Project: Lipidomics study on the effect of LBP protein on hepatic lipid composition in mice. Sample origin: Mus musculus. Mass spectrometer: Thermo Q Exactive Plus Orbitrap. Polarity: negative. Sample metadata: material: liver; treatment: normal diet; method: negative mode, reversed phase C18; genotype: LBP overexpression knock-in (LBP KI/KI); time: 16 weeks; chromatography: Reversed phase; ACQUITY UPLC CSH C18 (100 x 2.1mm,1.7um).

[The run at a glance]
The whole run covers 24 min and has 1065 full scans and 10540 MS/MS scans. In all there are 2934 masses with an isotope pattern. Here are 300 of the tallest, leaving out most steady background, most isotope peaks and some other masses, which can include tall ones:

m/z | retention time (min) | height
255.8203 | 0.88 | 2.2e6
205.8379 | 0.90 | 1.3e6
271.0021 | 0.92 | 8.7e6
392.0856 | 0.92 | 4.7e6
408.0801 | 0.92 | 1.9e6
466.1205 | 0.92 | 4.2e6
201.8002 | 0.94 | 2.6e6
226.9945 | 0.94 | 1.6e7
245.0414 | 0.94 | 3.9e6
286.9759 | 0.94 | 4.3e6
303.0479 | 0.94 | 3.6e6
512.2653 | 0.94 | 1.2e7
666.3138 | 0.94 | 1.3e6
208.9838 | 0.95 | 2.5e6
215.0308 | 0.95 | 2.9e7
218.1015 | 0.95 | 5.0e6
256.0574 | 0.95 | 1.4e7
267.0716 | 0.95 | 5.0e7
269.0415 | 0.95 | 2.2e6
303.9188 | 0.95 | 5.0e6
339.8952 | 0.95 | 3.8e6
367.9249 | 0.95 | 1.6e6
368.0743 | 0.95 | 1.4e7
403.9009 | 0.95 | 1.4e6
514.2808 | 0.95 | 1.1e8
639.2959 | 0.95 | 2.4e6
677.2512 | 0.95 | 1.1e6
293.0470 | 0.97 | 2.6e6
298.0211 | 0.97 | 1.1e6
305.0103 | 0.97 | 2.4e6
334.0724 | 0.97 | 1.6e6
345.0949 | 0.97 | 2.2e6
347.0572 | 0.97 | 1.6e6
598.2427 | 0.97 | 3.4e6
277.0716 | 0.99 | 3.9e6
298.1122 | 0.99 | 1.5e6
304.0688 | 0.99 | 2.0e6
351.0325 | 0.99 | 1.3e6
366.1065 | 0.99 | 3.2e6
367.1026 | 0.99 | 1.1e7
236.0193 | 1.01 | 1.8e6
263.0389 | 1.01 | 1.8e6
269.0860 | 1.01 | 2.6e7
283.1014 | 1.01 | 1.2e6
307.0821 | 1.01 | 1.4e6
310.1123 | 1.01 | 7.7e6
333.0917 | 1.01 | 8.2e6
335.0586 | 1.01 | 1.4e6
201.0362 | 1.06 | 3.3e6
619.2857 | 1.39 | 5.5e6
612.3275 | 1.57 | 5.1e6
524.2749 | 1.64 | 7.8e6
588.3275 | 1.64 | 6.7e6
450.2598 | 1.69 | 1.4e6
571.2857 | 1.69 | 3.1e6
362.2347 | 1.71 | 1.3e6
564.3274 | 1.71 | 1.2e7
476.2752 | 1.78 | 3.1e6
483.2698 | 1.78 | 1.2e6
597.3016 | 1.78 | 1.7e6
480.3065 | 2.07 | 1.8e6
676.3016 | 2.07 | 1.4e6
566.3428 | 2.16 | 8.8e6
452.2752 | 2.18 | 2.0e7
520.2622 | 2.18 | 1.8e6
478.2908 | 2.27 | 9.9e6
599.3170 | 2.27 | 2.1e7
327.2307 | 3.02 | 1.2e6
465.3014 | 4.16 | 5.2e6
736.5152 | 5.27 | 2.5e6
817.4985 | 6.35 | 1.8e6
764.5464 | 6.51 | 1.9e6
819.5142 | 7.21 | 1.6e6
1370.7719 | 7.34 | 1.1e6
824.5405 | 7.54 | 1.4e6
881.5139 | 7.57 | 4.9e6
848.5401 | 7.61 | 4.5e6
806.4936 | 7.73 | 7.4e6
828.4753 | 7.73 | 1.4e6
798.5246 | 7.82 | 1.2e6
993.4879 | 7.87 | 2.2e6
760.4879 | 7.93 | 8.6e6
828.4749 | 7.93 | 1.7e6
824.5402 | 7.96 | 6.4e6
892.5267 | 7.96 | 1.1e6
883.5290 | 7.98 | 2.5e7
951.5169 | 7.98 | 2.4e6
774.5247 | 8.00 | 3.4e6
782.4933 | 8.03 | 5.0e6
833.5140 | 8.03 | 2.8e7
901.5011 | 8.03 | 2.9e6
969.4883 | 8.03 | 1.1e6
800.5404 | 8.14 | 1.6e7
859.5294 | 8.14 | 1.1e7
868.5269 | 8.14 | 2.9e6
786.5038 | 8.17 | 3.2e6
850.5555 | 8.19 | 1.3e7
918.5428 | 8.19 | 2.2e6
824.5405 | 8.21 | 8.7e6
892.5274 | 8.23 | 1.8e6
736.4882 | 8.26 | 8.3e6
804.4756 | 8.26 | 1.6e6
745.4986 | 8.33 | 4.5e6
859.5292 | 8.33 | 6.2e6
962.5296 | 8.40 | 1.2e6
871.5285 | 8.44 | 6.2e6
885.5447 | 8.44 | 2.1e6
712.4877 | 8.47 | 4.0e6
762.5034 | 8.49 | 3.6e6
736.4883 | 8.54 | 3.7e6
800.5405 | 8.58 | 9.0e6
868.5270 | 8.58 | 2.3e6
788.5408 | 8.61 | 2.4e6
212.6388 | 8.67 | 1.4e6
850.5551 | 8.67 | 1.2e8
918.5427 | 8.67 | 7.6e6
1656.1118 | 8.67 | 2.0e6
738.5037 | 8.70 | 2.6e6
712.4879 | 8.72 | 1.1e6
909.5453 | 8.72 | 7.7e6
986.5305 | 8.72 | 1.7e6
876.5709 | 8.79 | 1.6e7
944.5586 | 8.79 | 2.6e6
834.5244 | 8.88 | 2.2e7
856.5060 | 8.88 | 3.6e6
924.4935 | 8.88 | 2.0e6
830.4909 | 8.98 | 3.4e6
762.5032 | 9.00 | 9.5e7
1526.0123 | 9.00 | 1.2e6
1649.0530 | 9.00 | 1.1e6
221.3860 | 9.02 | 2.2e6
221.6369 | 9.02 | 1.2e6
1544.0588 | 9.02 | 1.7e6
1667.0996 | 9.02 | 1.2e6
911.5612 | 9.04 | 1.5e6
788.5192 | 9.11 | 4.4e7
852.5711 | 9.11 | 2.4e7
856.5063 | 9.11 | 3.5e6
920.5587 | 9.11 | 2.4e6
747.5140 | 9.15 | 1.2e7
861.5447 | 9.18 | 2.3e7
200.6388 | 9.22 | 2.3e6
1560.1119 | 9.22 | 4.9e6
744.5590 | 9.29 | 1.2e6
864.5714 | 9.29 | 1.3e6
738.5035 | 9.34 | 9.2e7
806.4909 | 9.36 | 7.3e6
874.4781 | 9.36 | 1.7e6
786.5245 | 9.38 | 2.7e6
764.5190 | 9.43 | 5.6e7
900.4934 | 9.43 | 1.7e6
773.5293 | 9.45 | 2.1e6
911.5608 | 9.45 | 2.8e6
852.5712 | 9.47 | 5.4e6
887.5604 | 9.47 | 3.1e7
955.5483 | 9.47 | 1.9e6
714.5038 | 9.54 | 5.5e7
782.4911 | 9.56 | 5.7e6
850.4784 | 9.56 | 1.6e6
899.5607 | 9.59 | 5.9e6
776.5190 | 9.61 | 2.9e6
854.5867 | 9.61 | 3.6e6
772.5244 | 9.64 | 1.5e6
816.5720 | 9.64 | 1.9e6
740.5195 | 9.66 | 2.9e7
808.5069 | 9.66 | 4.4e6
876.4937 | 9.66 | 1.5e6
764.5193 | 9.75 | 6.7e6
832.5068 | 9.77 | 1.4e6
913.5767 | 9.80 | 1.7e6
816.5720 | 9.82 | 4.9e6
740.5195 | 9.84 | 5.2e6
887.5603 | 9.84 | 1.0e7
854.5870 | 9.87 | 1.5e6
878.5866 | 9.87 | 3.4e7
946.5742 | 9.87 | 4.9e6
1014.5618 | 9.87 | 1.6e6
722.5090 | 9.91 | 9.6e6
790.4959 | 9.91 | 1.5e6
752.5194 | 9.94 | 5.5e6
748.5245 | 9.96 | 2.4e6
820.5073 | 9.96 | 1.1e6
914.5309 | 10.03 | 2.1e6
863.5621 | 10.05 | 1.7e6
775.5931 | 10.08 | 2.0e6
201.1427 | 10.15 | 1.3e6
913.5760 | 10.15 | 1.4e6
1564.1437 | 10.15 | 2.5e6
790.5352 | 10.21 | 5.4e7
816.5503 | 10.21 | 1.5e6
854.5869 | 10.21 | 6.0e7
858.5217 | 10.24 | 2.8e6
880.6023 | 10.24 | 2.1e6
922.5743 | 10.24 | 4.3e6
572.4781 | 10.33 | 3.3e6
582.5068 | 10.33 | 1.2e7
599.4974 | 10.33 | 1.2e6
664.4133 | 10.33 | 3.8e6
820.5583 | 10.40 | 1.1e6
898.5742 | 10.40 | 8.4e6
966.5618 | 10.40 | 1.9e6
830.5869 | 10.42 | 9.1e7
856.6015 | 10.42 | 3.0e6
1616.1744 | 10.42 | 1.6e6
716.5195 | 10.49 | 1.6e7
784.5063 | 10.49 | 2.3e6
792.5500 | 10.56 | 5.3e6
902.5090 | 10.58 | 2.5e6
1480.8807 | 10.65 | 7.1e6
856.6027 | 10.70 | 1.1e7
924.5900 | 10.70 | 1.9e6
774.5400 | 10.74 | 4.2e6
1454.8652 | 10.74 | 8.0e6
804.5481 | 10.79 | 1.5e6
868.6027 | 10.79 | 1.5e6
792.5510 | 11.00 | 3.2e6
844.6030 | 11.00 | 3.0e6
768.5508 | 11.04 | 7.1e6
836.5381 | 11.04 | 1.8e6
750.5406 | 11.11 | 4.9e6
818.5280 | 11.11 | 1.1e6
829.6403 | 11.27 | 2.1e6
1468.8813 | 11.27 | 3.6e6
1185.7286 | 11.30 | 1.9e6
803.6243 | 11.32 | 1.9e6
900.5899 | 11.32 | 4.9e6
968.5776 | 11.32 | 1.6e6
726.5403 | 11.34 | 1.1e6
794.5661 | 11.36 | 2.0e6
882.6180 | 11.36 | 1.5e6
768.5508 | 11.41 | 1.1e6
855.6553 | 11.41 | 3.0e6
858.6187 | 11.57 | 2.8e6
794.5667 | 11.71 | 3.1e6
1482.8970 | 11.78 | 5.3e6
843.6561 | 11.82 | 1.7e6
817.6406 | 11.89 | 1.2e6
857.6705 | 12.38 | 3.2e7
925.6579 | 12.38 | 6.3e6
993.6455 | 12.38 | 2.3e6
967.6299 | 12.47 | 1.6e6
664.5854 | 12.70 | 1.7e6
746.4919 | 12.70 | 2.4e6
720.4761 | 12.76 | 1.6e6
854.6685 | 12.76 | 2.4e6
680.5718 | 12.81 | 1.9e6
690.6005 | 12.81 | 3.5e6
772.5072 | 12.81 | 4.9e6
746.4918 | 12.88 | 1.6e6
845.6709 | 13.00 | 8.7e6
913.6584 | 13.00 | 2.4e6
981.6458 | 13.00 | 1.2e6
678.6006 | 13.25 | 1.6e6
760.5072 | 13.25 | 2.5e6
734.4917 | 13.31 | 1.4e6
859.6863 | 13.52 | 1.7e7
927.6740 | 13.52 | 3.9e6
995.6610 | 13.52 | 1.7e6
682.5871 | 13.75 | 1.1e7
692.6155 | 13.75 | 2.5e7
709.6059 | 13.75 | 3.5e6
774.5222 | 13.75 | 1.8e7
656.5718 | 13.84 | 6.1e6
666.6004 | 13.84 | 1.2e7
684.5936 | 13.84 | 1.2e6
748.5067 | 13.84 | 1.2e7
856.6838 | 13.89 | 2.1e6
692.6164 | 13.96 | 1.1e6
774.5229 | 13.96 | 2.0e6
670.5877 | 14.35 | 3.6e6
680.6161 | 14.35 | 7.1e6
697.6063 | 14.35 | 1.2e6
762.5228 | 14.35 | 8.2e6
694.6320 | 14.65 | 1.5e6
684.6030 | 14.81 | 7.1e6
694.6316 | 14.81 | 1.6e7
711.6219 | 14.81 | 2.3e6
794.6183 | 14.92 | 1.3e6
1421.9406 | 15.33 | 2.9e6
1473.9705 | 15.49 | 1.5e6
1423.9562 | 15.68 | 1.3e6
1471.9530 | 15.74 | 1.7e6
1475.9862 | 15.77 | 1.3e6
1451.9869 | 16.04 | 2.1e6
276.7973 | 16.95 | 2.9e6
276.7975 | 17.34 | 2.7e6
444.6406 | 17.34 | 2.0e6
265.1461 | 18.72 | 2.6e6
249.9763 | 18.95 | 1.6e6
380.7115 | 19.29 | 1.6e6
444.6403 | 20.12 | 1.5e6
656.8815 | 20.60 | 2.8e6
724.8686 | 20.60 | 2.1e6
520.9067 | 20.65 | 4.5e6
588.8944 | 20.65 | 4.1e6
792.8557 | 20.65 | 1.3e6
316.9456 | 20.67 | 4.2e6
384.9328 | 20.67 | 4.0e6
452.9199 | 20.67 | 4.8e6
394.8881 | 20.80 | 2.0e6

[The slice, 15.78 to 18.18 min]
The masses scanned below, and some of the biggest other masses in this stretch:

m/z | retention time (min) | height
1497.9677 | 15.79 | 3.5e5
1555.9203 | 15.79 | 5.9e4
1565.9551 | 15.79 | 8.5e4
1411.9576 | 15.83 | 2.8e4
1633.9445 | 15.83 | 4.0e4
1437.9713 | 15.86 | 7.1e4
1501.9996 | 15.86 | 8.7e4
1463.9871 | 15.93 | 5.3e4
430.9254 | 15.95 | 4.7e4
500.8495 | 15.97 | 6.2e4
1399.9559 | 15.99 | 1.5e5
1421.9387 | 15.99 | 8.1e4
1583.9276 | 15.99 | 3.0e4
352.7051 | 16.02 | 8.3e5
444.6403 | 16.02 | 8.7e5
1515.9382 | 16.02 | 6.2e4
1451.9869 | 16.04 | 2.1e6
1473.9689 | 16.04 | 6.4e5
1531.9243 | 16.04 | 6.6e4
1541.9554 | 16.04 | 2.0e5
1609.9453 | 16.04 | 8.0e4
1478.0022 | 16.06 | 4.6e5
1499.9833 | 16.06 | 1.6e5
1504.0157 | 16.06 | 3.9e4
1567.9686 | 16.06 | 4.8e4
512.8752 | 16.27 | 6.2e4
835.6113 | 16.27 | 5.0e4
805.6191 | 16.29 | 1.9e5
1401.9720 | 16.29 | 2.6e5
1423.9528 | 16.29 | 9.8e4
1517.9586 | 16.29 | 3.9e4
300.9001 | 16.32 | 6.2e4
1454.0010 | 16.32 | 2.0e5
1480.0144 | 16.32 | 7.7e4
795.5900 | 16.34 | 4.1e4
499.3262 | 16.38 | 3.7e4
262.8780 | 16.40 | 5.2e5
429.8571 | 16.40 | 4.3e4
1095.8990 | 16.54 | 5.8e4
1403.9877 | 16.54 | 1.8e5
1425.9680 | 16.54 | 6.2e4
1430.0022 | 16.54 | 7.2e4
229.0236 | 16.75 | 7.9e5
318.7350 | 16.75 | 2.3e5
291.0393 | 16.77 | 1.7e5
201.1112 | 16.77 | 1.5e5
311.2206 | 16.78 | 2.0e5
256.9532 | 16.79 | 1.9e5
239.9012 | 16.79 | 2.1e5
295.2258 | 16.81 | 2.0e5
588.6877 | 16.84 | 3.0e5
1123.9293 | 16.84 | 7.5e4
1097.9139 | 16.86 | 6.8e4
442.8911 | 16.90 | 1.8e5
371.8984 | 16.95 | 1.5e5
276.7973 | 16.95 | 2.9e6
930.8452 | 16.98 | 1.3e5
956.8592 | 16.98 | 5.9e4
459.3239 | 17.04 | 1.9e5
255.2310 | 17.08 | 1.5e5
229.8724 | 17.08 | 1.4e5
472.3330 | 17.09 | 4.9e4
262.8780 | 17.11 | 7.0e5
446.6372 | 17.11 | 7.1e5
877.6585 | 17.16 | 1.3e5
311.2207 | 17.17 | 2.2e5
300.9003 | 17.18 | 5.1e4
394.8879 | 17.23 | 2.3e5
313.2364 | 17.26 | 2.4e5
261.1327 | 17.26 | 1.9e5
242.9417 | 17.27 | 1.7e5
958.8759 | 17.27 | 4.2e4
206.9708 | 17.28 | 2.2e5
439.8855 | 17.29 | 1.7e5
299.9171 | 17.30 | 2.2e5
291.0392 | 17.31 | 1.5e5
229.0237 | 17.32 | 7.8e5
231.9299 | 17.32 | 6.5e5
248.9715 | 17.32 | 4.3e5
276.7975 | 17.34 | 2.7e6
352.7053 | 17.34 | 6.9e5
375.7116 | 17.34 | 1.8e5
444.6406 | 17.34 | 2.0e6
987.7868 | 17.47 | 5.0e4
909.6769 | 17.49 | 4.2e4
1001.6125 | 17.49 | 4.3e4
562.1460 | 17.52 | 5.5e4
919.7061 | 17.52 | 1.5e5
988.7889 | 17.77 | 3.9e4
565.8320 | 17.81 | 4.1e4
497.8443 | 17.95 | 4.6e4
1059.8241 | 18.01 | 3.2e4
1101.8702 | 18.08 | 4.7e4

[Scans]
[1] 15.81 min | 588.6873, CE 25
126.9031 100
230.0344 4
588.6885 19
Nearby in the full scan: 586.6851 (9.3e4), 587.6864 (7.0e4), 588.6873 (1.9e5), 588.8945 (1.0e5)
Reads as inorganic or metal-containing ion. Confidence 0.80.

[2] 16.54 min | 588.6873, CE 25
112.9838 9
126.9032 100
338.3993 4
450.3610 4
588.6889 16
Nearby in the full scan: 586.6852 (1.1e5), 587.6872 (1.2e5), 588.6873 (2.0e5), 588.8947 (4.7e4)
Reads as inorganic or metal-containing ion. This scan alone may not settle the call. Confidence 0.78.

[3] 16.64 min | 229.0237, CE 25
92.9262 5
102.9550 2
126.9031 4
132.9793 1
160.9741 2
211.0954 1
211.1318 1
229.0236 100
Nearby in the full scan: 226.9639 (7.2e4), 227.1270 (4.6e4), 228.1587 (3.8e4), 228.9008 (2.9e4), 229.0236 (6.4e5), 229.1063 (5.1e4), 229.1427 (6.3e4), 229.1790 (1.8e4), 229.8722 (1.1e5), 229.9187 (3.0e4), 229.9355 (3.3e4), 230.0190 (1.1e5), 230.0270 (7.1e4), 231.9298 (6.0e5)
Reads as inorganic or metal-containing ion. Confidence 0.80.

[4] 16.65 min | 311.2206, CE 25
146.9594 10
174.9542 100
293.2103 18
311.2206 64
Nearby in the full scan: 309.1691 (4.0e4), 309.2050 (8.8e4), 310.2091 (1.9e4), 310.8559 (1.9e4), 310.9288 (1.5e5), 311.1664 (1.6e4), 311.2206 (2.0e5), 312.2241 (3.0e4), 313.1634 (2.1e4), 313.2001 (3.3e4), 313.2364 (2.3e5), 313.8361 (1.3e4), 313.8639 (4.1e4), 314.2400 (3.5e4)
Ion formula probably C18H31O4-. Much of the strong signal is not assigned to this ion.

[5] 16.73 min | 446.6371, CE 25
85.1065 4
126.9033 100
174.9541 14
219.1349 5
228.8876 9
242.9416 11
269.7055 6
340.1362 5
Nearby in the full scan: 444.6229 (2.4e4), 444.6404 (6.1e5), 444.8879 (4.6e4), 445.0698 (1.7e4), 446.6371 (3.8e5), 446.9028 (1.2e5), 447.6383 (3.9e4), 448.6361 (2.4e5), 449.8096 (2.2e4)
Reads as inorganic or metal-containing ion. This scan alone may not settle the call. Confidence 0.78.

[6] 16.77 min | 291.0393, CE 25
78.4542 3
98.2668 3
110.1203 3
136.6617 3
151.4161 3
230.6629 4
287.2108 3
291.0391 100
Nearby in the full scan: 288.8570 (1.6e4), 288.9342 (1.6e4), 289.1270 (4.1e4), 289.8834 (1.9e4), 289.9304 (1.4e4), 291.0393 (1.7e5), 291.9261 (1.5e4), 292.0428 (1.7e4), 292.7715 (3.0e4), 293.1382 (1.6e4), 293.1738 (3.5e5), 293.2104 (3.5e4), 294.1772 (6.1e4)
Reads as inorganic or metal-containing ion. This scan alone may not settle the call. Confidence 0.78.

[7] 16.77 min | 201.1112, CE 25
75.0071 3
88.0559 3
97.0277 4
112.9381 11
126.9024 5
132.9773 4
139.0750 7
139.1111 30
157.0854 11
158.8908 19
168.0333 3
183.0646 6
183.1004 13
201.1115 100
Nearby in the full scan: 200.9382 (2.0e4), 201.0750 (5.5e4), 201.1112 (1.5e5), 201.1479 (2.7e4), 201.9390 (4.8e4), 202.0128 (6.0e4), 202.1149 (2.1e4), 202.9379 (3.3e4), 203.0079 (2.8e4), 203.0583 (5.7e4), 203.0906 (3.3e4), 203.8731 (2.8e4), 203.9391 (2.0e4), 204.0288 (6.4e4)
Ion formula probably C10H17O4-. Confidence 0.69.
Peak formulas, by exact mass:
- 139.0750 C8H11O2- (loss of C2H6O2)
- 139.1111 C9H15O- (loss of CH2O3)
- 157.0854 C8H13O3- (loss of C2H4O)
- 183.1004 C10H15O3- (loss of H2O)
- 201.1115 C10H17O4- precursor

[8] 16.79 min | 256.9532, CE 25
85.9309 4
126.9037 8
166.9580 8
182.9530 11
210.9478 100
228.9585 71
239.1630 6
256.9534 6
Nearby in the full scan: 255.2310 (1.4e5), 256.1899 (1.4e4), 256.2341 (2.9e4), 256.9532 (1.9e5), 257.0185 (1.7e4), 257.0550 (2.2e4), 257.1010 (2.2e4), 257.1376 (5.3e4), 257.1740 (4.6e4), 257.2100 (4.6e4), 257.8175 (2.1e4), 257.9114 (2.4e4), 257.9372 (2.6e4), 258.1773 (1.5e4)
Reads as inorganic or metal-containing ion. Confidence 0.80. The spectrum may be mixed.

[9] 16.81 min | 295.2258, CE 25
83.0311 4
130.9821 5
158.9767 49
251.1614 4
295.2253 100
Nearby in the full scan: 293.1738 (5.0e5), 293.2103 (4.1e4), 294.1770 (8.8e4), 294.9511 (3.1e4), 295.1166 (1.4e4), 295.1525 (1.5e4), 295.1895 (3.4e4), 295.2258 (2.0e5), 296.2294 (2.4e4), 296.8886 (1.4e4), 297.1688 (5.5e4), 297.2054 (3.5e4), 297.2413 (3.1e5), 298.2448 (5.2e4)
Reads as inorganic or metal-containing ion. This scan alone may not settle the call. Confidence 0.78.

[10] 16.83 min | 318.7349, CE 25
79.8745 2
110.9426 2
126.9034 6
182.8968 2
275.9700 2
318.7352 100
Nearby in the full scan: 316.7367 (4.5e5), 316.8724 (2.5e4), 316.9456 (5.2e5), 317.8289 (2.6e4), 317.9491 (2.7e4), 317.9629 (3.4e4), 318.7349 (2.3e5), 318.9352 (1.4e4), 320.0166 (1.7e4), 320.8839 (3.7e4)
Reads as inorganic or metal-containing ion. Confidence 0.65.

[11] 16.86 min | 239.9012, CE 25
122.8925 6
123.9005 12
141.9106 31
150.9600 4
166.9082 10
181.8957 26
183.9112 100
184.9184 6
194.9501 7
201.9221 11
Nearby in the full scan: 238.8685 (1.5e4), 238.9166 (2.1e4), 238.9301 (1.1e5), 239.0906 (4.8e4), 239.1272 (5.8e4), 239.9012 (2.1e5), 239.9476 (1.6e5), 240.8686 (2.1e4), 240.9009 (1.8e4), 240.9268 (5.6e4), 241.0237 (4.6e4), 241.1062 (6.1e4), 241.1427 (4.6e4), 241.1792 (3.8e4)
Reads as inorganic or metal-containing ion. Confidence 0.80.

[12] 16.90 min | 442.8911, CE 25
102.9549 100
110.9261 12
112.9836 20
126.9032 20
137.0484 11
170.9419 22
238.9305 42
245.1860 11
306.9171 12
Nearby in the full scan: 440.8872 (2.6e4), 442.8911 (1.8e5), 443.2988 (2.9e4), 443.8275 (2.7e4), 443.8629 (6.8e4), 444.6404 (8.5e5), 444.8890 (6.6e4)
Reads as inorganic or metal-containing ion. Confidence 0.80.

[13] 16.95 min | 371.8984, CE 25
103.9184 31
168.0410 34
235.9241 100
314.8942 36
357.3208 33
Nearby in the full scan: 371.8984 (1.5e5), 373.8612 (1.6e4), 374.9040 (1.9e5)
Reads as inorganic or metal-containing ion. Confidence 0.65.

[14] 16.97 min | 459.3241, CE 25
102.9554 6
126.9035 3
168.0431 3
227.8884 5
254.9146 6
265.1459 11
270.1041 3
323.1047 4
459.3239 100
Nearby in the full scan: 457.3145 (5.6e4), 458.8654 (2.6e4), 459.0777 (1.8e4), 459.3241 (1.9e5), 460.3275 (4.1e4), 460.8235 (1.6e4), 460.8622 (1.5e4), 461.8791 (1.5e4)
Ion formula probably C32H43O2-. This ion alone may not settle the call.

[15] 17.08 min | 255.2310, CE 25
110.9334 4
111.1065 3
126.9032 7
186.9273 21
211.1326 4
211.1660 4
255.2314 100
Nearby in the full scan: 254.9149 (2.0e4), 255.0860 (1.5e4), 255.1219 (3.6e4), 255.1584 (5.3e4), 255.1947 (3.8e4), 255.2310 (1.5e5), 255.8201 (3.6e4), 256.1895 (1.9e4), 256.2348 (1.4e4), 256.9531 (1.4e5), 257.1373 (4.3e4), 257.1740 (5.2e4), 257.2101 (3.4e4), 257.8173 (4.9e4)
Ion formula probably C16H31O2-. This scan alone may not settle the call. The spectrum may be mixed.

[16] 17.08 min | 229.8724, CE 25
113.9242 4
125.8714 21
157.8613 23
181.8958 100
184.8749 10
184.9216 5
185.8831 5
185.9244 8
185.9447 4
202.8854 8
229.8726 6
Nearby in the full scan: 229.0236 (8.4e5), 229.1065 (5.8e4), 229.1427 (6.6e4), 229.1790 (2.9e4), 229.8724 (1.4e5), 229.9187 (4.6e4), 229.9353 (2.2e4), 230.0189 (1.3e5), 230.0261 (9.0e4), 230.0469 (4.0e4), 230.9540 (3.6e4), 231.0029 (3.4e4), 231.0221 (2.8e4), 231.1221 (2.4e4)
Reads as inorganic or metal-containing ion. Confidence 0.80. The spectrum may be mixed.

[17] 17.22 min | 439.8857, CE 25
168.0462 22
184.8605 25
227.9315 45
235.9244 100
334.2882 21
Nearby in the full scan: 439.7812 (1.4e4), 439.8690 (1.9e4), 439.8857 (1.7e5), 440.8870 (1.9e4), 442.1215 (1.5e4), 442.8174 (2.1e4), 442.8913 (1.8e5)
Reads as inorganic or metal-containing ion. Confidence 0.65.

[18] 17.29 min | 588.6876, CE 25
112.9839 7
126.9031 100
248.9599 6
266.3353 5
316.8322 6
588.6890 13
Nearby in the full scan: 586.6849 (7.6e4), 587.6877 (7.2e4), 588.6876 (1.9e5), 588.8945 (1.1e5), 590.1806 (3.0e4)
Reads as inorganic or metal-containing ion. Confidence 0.80.

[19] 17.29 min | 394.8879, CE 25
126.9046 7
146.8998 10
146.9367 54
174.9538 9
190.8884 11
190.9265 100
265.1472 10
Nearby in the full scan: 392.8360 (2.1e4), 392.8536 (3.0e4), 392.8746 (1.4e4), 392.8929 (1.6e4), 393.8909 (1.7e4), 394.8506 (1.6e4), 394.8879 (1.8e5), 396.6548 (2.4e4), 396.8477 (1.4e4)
Reads as inorganic or metal-containing ion. Confidence 0.80.

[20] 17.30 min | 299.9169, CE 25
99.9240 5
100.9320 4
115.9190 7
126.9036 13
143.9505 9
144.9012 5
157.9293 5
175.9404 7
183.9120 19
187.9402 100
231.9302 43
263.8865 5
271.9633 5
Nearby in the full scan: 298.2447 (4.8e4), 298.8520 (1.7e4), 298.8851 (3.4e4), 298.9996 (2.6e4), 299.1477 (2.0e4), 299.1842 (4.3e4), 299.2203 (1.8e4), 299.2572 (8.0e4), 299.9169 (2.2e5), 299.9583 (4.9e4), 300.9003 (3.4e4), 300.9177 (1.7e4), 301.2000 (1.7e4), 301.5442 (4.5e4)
Reads as inorganic or metal-containing ion. Confidence 0.80.

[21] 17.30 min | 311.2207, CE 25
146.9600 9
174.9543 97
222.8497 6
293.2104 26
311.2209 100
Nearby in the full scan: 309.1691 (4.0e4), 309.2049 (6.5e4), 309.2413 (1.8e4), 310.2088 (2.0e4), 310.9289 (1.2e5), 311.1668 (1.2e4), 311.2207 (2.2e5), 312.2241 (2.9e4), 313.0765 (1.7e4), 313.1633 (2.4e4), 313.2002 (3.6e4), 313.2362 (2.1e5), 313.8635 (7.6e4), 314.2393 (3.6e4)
Ion formula probably C18H31O4-.

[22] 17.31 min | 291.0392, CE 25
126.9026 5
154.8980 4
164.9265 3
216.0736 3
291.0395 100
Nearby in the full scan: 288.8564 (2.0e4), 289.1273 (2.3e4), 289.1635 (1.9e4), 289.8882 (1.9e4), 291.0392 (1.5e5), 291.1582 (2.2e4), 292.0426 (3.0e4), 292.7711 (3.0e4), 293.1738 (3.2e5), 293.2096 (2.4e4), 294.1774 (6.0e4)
Reads as inorganic or metal-containing ion. Confidence 0.65.

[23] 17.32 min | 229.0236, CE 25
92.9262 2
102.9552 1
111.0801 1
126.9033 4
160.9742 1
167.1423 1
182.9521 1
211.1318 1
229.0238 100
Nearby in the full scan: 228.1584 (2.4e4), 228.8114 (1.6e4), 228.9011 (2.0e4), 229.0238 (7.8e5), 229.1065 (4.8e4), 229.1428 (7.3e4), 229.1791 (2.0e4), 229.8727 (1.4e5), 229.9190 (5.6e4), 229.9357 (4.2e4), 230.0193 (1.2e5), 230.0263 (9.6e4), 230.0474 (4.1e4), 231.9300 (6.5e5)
Reads as inorganic or metal-containing ion. Confidence 0.80.

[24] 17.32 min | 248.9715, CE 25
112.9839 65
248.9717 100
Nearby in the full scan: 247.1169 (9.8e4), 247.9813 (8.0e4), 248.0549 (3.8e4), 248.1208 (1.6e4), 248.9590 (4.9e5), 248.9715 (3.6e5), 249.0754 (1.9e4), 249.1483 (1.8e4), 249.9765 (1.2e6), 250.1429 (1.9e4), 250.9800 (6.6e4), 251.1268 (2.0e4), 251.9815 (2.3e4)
Reads as inorganic or metal-containing ion. Confidence 0.80. The spectrum may be mixed.

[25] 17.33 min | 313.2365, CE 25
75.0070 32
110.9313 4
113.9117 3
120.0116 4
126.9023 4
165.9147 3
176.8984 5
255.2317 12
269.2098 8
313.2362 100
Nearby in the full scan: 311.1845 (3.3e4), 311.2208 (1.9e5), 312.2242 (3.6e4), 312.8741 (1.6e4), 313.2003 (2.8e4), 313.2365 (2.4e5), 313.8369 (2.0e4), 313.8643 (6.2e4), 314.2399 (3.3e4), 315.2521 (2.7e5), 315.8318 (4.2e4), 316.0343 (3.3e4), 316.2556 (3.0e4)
C18H33O4-; most likely C18H34O4 as [M-H]-. No structure assigned.

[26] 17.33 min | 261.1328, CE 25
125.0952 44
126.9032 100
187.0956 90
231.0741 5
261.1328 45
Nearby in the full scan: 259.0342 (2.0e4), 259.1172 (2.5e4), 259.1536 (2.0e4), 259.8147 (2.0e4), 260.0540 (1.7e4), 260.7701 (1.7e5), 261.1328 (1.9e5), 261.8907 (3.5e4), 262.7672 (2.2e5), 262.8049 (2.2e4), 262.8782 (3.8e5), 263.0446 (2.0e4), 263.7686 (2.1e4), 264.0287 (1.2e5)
Ion formula probably C12H21O6-. This scan alone may not settle the call.

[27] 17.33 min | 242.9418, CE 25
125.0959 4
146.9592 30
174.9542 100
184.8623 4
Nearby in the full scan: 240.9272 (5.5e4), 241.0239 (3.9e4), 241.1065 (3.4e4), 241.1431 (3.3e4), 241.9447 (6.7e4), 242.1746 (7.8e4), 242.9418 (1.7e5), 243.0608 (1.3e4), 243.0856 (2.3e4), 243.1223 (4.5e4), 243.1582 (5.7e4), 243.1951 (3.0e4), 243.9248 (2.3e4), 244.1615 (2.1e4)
Reads as inorganic or metal-containing ion. Confidence 0.80.

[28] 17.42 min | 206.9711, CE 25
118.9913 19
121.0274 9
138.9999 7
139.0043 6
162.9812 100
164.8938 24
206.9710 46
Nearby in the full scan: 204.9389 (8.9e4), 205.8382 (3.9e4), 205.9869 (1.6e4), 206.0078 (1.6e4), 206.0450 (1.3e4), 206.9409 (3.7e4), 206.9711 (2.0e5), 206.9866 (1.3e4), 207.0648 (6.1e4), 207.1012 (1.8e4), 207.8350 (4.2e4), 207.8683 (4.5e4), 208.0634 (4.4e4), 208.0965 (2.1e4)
Reads as inorganic or metal-containing ion. Confidence 0.80.

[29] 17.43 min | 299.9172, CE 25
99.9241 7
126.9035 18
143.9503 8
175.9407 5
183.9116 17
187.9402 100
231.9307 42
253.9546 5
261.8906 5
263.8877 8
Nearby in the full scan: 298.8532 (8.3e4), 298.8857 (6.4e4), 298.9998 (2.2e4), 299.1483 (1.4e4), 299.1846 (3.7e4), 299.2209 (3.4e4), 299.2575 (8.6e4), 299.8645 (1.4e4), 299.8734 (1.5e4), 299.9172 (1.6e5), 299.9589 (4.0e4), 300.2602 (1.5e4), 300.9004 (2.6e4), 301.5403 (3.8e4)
Reads as inorganic or metal-containing ion. Confidence 0.80.

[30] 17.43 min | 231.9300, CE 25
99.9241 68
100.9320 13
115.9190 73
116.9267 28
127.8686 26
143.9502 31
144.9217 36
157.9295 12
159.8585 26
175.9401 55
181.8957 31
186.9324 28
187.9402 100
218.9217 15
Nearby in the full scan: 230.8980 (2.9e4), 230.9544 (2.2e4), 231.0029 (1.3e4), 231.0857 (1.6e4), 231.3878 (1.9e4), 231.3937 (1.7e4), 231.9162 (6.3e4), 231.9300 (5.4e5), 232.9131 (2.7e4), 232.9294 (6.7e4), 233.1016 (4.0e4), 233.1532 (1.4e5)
Reads as inorganic or metal-containing ion. Confidence 0.80.

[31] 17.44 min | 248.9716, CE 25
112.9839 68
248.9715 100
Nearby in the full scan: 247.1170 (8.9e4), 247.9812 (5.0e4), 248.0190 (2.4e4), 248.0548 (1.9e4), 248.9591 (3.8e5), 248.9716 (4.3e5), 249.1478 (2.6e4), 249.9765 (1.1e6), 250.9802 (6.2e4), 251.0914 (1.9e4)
Reads as inorganic or metal-containing ion. Confidence 0.80.

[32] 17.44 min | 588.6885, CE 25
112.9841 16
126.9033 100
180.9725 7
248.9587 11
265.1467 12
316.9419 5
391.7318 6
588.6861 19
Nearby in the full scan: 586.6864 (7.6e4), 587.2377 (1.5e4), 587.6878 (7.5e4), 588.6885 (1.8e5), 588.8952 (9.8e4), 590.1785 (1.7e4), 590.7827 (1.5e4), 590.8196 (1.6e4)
Reads as inorganic or metal-containing ion. Confidence 0.80.

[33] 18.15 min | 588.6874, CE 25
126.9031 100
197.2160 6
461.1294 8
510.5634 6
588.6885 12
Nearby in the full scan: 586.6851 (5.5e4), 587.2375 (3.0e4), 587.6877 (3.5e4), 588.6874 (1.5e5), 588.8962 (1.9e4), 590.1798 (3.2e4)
Reads as inorganic or metal-containing ion. Confidence 0.65.

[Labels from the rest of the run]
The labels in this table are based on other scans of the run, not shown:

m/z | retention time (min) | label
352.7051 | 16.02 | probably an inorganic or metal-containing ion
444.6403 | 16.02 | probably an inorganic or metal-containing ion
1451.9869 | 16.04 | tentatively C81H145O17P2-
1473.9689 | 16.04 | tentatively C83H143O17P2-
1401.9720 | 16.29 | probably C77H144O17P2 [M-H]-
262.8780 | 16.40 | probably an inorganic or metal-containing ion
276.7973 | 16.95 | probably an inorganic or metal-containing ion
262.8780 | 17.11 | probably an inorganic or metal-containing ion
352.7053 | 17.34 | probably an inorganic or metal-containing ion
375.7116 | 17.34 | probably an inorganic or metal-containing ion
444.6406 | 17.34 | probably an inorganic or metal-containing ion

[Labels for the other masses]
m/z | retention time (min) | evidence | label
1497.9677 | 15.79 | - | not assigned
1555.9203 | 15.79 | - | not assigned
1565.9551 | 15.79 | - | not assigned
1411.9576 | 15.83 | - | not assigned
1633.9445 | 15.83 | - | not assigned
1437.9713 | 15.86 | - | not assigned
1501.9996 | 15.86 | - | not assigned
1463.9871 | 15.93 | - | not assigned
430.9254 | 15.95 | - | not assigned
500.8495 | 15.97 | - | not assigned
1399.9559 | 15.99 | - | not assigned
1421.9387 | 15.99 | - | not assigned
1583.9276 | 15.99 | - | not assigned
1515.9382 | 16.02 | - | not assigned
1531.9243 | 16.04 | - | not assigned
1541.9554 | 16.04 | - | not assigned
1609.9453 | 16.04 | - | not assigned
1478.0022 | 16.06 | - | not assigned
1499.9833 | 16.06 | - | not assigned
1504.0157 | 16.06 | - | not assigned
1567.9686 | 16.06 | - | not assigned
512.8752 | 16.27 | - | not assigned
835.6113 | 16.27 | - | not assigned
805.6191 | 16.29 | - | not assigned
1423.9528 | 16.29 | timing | probably [M+Na-2H]- of the molecule that gives 1401.9720 (C77H144O17P2)
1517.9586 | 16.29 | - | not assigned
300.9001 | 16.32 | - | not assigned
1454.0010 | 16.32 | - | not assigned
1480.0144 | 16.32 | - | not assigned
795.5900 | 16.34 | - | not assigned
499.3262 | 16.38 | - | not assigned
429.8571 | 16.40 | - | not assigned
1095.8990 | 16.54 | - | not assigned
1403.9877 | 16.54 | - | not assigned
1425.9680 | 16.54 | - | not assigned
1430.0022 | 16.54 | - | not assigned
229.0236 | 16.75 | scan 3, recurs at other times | probably an inorganic or metal-containing ion (perhaps background, or a peak's tail)
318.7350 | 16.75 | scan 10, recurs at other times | probably an inorganic or metal-containing ion (perhaps background, or a peak's tail)
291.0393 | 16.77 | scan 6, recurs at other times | probably an inorganic or metal-containing ion (perhaps background, or a peak's tail)
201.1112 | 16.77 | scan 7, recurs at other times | tentatively C10H17O4- (perhaps background, or a peak's tail)
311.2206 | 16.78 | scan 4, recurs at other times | tentatively C18H31O4- (the spectrum may be mixed) (perhaps background, or a peak's tail)
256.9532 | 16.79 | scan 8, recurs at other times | probably an inorganic or metal-containing ion (perhaps background, or a peak's tail)
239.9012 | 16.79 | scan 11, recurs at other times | probably an inorganic or metal-containing ion (perhaps background, or a peak's tail)
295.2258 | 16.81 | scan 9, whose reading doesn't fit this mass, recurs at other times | not assigned (perhaps background, or a peak's tail)
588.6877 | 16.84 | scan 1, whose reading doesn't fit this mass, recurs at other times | not assigned (perhaps background, or a peak's tail)
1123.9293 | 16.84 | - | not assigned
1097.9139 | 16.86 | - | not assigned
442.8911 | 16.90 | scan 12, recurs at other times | probably an inorganic or metal-containing ion (perhaps background, or a peak's tail)
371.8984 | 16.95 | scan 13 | probably an inorganic or metal-containing ion
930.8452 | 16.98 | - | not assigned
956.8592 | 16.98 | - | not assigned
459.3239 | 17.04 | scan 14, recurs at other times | tentatively C32H43O2- (perhaps background, or a peak's tail)
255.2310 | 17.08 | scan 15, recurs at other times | tentatively C16H31O2- (the spectrum may be mixed) (perhaps background, or a peak's tail)
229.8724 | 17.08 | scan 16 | probably an inorganic or metal-containing ion
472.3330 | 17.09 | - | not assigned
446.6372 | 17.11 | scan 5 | probably an inorganic or metal-containing ion
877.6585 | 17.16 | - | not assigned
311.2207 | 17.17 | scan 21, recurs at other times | tentatively C18H31O4- (perhaps background, or a peak's tail)
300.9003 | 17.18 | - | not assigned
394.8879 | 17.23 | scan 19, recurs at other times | probably an inorganic or metal-containing ion (perhaps background, or a peak's tail)
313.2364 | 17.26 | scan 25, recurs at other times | probably C18H34O4 [M-H]- (perhaps background, or a peak's tail)
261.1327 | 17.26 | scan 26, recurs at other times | tentatively C12H21O6- (perhaps background, or a peak's tail)
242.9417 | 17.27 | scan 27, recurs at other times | probably an inorganic or metal-containing ion (perhaps background, or a peak's tail)
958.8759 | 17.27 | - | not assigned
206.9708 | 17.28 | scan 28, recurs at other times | probably an inorganic or metal-containing ion (perhaps background, or a peak's tail)
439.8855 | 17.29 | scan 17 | probably an inorganic or metal-containing ion
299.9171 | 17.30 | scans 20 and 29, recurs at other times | probably an inorganic or metal-containing ion (perhaps background, or a peak's tail)
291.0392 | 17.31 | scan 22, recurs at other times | probably an inorganic or metal-containing ion (perhaps background, or a peak's tail)
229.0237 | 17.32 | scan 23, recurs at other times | probably an inorganic or metal-containing ion (perhaps background, or a peak's tail)
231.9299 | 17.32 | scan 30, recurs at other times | probably an inorganic or metal-containing ion (perhaps background, or a peak's tail)
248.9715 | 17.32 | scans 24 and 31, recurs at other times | probably an inorganic or metal-containing ion (perhaps background, or a peak's tail)
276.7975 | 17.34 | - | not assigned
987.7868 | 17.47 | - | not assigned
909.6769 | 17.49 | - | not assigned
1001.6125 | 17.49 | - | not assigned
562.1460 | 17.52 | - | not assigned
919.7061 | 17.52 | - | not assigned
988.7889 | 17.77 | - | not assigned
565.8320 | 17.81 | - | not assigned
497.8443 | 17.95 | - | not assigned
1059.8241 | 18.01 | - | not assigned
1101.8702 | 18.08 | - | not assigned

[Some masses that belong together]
- At 16.29 min, 2 masses probably come from one molecule, C77H144O17P2: 1401.9720 [M-H]- and 1423.9528 [M+Na-2H]-.